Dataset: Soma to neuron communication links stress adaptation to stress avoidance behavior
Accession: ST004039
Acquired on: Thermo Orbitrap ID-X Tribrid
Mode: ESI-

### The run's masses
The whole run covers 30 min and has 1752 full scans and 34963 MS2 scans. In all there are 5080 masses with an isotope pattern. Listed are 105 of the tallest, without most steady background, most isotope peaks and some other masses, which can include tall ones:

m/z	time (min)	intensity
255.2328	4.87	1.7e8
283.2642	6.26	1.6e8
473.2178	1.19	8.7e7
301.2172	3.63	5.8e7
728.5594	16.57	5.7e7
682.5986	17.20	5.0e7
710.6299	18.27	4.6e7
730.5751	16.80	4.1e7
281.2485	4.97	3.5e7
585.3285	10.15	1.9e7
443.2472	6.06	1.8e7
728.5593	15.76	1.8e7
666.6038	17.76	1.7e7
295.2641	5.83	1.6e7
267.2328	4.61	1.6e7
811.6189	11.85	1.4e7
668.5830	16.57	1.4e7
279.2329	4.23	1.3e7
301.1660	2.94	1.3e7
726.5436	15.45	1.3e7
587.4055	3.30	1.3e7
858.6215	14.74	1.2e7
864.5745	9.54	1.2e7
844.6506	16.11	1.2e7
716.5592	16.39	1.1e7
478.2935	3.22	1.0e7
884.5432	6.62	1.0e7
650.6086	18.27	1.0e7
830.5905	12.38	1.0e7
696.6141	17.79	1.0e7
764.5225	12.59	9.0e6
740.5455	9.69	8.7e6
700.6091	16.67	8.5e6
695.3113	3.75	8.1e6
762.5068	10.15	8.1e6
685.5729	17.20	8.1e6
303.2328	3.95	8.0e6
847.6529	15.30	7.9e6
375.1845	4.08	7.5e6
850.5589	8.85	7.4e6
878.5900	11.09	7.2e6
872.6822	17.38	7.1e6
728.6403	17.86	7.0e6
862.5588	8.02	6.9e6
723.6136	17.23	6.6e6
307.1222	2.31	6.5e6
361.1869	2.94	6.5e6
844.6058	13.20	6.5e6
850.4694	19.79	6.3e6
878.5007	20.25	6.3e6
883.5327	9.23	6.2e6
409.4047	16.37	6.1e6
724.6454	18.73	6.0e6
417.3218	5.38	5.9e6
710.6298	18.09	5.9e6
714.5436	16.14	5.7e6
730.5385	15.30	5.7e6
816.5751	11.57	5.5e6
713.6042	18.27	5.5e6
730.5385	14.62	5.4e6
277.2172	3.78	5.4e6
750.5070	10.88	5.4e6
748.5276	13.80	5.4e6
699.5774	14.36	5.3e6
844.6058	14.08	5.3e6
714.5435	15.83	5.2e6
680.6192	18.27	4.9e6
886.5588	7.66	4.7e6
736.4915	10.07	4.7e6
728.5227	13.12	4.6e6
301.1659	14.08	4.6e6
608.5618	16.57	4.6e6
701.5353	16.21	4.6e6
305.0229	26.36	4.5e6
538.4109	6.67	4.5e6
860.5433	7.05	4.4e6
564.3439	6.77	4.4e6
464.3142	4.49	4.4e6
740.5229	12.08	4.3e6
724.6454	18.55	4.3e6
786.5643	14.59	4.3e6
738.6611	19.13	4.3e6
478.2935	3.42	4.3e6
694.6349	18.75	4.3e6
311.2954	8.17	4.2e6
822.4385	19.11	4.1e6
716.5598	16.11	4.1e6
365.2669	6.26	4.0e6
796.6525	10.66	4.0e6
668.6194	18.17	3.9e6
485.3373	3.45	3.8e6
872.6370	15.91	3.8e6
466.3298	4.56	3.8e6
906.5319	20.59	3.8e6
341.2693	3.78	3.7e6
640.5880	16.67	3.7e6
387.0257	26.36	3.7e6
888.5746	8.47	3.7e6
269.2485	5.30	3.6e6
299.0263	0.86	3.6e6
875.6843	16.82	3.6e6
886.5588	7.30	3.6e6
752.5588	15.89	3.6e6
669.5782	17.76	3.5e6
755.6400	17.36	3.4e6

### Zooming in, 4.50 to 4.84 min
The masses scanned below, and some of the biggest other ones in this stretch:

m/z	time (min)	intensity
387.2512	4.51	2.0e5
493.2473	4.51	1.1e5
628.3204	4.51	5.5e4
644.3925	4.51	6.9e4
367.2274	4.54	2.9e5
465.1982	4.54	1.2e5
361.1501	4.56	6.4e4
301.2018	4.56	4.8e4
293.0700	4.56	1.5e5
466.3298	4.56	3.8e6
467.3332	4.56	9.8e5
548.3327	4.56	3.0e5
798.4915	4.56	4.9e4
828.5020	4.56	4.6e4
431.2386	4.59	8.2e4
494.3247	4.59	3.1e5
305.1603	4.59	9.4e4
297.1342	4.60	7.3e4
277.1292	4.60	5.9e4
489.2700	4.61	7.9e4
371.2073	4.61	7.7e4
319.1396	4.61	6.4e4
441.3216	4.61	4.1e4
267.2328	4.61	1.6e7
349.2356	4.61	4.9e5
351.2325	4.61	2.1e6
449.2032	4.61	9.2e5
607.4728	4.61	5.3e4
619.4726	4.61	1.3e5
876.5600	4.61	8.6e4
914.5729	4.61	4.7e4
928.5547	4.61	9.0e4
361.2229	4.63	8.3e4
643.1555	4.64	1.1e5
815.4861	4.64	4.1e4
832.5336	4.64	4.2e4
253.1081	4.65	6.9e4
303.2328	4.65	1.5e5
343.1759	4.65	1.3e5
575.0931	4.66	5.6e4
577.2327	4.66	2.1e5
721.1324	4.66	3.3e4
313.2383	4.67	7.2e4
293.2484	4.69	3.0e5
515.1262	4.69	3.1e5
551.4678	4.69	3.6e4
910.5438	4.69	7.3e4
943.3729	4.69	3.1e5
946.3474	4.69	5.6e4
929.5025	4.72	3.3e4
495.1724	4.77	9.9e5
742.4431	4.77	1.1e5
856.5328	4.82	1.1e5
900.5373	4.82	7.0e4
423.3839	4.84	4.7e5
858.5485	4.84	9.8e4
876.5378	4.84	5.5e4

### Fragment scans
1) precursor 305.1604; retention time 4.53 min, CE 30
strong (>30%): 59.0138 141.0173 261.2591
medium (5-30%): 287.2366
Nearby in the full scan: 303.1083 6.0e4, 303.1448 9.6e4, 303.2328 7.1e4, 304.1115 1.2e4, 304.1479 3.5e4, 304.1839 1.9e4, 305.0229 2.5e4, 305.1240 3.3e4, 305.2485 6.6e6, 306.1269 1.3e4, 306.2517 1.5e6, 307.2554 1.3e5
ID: Ion formula probably C14H25O7-. A better scan would help confirm this. The spectrum may be mixed.

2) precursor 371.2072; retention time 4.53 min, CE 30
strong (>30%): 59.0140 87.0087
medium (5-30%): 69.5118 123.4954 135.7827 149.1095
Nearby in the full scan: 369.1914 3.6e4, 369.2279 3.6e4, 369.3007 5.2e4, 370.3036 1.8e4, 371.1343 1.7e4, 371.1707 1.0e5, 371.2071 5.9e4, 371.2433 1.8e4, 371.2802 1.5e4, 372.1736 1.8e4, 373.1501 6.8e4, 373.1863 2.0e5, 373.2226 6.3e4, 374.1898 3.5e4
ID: The ion is C19H31O7-. (p = 0.90) The spectrum may be mixed.
Fragment ions:
  87.0087 C3H3O3-
  59.0140 C2H3O2-

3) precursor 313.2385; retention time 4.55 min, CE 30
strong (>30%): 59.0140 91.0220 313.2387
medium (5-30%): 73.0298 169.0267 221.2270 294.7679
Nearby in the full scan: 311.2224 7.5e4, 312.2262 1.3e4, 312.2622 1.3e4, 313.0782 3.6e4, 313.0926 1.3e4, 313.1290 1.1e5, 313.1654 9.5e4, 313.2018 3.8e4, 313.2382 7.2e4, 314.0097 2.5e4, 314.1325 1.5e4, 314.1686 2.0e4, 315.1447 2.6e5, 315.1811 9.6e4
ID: Ion formula probably C18H33O4-. A better scan would help confirm this. The spectrum may be mixed.

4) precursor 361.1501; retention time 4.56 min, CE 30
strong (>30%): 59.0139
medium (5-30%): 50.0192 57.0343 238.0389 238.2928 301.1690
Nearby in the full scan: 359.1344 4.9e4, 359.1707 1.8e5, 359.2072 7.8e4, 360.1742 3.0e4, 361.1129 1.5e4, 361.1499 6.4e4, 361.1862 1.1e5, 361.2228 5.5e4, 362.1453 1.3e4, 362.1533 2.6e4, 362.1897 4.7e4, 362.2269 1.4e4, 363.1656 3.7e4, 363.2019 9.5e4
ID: Ion formula probably C16H25O9-. A better scan would help confirm this. (p = 0.86) The spectrum may be mixed.
Fragment ions:
  59.0139 C2H3O2-
  57.0343 C3H5O-

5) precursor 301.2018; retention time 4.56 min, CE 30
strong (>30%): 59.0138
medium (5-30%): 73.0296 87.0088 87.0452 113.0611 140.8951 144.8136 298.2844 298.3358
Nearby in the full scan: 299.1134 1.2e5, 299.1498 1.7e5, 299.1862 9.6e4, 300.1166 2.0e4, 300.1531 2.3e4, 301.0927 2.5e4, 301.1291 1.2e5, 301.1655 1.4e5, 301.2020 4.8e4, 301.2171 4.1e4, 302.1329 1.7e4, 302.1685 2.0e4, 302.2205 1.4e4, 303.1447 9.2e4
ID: The ion is C16H29O5-. (p = 0.97).
Fragment ions:
  113.0611 C6H9O2-
  87.0452 C4H7O2-
  87.0088 C3H3O3-
  73.0296 C3H5O2-
  59.0138 C2H3O2-

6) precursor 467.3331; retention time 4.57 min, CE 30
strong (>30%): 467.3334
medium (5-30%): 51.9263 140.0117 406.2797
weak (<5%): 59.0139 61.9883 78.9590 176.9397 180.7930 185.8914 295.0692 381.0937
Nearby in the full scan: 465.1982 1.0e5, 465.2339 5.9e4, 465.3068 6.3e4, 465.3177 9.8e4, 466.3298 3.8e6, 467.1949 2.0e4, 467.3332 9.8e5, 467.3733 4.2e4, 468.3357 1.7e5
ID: Ion formula probably C23H49NO6P-. The selected precursor is its M+1 isotope peak.

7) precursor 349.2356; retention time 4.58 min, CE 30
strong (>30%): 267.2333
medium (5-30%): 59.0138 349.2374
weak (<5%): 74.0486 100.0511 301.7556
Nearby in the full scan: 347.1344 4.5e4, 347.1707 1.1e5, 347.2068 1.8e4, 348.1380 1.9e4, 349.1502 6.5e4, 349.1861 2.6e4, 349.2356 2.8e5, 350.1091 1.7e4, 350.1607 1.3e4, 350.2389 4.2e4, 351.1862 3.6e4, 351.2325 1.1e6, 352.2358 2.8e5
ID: The ion is C19H34NaO4-. Another ion of the same compound would help confirm this. (p = 0.93).
Fragment ions:
  349.2374 precursor
  267.2333 C17H31O2-
  59.0138 C2H3O2-

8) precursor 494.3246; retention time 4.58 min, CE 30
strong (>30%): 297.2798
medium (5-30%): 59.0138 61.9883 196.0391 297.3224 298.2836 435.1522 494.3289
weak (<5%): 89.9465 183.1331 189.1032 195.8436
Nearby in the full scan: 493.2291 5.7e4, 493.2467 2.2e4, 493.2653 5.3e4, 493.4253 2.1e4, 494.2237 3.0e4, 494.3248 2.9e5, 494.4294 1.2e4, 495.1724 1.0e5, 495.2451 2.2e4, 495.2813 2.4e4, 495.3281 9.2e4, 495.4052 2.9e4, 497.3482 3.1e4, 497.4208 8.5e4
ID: [M-H]- of LPE 19:0, C24H50NO7P (rule-based lipid annotation).
Fragment ions:
  494.3289 precursor
  297.2798 C19H37O2-
  59.0138 C2H3O2-

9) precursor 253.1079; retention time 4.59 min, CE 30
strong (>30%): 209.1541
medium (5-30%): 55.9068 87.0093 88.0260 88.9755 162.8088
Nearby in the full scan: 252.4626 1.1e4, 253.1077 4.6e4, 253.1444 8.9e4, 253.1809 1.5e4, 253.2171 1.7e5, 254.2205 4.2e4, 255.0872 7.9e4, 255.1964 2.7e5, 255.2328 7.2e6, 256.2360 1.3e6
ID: The ion is C13H17O5-. Another ion of the same compound would help confirm this. The spectrum may be mixed.

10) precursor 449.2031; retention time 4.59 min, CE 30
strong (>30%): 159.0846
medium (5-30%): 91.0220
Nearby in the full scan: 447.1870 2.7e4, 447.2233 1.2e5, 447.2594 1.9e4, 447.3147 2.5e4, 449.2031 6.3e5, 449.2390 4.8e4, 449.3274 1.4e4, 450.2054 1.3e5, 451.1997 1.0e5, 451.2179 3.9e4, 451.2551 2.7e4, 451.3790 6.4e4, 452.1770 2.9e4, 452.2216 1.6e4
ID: Ion formula probably C20H33O11-. Another ion of the same compound would help confirm this. Some main peaks are unassigned, so the spectrum may be mixed.

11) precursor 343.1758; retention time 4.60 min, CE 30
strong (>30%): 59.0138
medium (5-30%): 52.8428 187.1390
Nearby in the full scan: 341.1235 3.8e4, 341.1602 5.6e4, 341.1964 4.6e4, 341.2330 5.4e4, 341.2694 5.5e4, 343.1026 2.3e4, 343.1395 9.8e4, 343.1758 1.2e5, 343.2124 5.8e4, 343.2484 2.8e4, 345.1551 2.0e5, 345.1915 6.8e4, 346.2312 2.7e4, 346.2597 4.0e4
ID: The ion is C17H27O7-. A better scan would help confirm this. (p = 0.97) The spectrum may be mixed.
Fragment ions:
  59.0138 C2H3O2-

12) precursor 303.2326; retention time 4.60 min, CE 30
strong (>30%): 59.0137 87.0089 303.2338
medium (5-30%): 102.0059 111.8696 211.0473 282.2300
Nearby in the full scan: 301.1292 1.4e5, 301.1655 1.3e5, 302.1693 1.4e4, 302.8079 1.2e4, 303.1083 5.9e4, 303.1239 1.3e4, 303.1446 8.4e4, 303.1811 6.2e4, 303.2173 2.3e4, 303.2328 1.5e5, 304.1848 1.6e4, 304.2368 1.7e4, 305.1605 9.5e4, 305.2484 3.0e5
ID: Ion formula probably C20H31O2-. The spectrum may be mixed.

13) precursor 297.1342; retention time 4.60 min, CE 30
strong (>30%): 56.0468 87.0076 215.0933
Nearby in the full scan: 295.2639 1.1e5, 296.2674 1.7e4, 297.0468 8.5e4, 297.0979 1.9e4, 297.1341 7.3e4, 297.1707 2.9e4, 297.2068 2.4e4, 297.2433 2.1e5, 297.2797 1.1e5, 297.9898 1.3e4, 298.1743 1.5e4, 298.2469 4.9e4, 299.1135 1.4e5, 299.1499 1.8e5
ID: Ion formula probably C15H21O6-. A better scan would help confirm this. The spectrum may be mixed.

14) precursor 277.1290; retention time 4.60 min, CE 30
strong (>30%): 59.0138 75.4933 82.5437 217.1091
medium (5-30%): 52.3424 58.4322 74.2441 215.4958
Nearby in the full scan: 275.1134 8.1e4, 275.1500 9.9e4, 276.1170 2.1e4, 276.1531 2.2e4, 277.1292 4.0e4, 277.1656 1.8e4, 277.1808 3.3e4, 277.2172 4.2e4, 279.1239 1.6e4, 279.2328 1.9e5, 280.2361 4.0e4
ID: The ion is C12H21O7-. The spectrum may be mixed.

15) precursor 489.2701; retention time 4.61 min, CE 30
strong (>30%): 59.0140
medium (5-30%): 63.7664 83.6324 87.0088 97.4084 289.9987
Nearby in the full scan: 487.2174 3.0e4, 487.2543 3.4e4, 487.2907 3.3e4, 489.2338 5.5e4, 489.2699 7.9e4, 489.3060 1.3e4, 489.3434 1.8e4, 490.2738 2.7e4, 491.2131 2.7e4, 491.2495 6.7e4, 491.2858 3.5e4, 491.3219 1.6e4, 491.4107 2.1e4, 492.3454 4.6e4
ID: Ion formula probably C24H41O10-. Another ion of the same compound would help confirm this. (p = 0.78) The spectrum may be mixed.
Fragment ions:
  87.0088 C3H3O3-
  59.0140 C2H3O2-

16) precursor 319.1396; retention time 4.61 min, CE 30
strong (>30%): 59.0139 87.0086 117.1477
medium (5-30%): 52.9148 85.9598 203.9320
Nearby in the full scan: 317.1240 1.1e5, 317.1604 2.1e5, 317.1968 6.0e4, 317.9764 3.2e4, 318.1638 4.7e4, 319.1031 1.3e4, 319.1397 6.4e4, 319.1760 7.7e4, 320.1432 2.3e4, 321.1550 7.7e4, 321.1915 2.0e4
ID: Ion formula probably C14H23O8-. (p = 0.65) The spectrum may be mixed.
Fragment ions:
  87.0086 C3H3O3-
  59.0139 C2H3O2-

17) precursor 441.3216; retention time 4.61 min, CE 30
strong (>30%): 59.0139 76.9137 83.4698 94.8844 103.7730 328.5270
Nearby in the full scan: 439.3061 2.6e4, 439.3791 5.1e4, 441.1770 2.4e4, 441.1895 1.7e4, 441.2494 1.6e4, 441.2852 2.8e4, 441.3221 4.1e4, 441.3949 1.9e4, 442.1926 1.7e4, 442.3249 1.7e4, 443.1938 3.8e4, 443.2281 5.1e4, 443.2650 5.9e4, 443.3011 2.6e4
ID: Ion formula probably C25H45O6-. Some main peaks are unassigned, so the spectrum may be mixed. The spectrum may be mixed.

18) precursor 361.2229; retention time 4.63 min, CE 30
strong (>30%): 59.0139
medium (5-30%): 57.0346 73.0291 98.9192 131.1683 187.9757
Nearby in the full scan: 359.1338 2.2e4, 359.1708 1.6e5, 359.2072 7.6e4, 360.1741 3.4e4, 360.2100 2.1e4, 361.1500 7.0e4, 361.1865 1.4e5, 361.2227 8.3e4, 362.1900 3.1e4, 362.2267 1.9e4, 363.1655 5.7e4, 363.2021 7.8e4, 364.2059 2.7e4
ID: The ion is C18H33O7-. (p = 0.95).
Fragment ions:
  73.0291 C3H5O2-
  59.0139 C2H3O2-
  57.0346 C3H5O-

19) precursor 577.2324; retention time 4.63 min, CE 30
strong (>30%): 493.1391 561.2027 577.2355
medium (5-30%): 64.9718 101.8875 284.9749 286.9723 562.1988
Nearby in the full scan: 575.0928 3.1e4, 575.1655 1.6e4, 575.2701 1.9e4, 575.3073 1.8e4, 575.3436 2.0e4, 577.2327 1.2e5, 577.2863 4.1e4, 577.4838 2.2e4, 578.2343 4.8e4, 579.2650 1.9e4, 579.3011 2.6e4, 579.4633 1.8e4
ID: Candidate ion formulas, none certain: C26H43O10P2-, score 0.72. If right, neutral C26H44O10P2, [M-H]-. Under C26H43O10P2-: assigned ions: 561.2027 C25H39O10P2-, 493.1391 C20H31O10P2-, 286.9723 C6H9O9P2-.

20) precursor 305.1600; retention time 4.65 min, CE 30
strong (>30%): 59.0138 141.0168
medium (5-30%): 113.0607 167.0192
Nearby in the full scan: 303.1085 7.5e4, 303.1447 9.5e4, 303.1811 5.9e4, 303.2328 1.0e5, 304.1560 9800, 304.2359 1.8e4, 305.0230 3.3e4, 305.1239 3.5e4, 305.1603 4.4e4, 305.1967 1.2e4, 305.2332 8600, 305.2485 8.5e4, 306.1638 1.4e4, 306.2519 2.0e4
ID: Ion formula probably C14H25O7-. A better scan would help confirm this. (p = 0.81) The spectrum may be mixed.
Fragment ions:
  167.0192 C4H7O7-
  113.0607 C6H9O2-
  59.0138 C2H3O2-

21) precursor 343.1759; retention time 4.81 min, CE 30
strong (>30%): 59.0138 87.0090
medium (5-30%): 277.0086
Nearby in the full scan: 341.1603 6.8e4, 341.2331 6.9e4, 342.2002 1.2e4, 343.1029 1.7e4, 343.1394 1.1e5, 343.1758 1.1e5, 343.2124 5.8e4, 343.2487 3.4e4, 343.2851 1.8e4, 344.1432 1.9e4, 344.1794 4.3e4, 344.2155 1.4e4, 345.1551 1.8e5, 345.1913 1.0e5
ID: The ion is C17H27O7-. (p = 0.93).
Fragment ions:
  87.0090 C3H3O3-
  59.0138 C2H3O2-

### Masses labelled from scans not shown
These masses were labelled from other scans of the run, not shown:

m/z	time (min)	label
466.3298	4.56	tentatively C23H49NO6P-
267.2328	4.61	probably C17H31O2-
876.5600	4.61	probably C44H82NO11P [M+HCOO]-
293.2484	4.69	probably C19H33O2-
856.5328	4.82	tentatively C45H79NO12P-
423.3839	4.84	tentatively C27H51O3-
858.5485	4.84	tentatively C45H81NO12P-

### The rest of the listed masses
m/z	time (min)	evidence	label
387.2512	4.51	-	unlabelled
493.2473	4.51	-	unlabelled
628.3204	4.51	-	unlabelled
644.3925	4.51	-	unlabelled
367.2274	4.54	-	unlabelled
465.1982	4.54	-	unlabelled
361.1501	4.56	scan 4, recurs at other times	tentatively C16H25O9- (the spectrum may be mixed) (perhaps background, or a peak's tail)
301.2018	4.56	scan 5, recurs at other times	C16H29O5- (perhaps background, or a peak's tail)
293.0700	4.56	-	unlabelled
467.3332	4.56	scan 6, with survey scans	probably an isotope peak of 466.3298
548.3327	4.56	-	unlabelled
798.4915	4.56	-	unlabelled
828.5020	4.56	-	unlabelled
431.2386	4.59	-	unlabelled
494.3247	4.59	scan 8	LPE 19:0, C24H50NO7P [M-H]-
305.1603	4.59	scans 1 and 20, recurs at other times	tentatively C14H25O7- (the spectrum may be mixed) (perhaps background, or a peak's tail)
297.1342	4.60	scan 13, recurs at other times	tentatively C15H21O6- (the spectrum may be mixed) (perhaps background, or a peak's tail)
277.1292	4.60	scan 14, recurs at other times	probably C12H21O7- (the spectrum may be mixed) (perhaps background, or a peak's tail)
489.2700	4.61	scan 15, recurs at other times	tentatively C24H41O10- (the spectrum may be mixed) (perhaps background, or a peak's tail)
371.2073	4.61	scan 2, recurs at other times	C19H31O7- (the spectrum may be mixed) (perhaps background, or a peak's tail)
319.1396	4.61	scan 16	tentatively C14H23O8- (the spectrum may be mixed)
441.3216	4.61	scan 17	tentatively C25H45O6- (the spectrum may be mixed)
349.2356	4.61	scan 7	probably C19H34NaO4-
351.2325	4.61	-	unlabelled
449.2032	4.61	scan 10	tentatively C20H33O11- (the spectrum may be mixed)
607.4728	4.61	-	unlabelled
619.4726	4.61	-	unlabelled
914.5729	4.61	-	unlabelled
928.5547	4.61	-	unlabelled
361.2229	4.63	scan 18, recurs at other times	C18H33O7- (perhaps background, or a peak's tail)
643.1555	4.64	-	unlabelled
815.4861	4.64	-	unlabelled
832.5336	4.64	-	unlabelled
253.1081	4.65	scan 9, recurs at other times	probably C13H17O5- (the spectrum may be mixed) (perhaps background, or a peak's tail)
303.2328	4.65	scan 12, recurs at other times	tentatively C20H31O2- (the spectrum may be mixed) (perhaps background, or a peak's tail)
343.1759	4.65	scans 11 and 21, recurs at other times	probably C17H27O7- (the spectrum may be mixed) (perhaps background, or a peak's tail)
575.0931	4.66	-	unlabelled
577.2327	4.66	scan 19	unlabelled
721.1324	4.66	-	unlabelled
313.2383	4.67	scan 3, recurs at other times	tentatively C18H33O4- (the spectrum may be mixed) (perhaps background, or a peak's tail)
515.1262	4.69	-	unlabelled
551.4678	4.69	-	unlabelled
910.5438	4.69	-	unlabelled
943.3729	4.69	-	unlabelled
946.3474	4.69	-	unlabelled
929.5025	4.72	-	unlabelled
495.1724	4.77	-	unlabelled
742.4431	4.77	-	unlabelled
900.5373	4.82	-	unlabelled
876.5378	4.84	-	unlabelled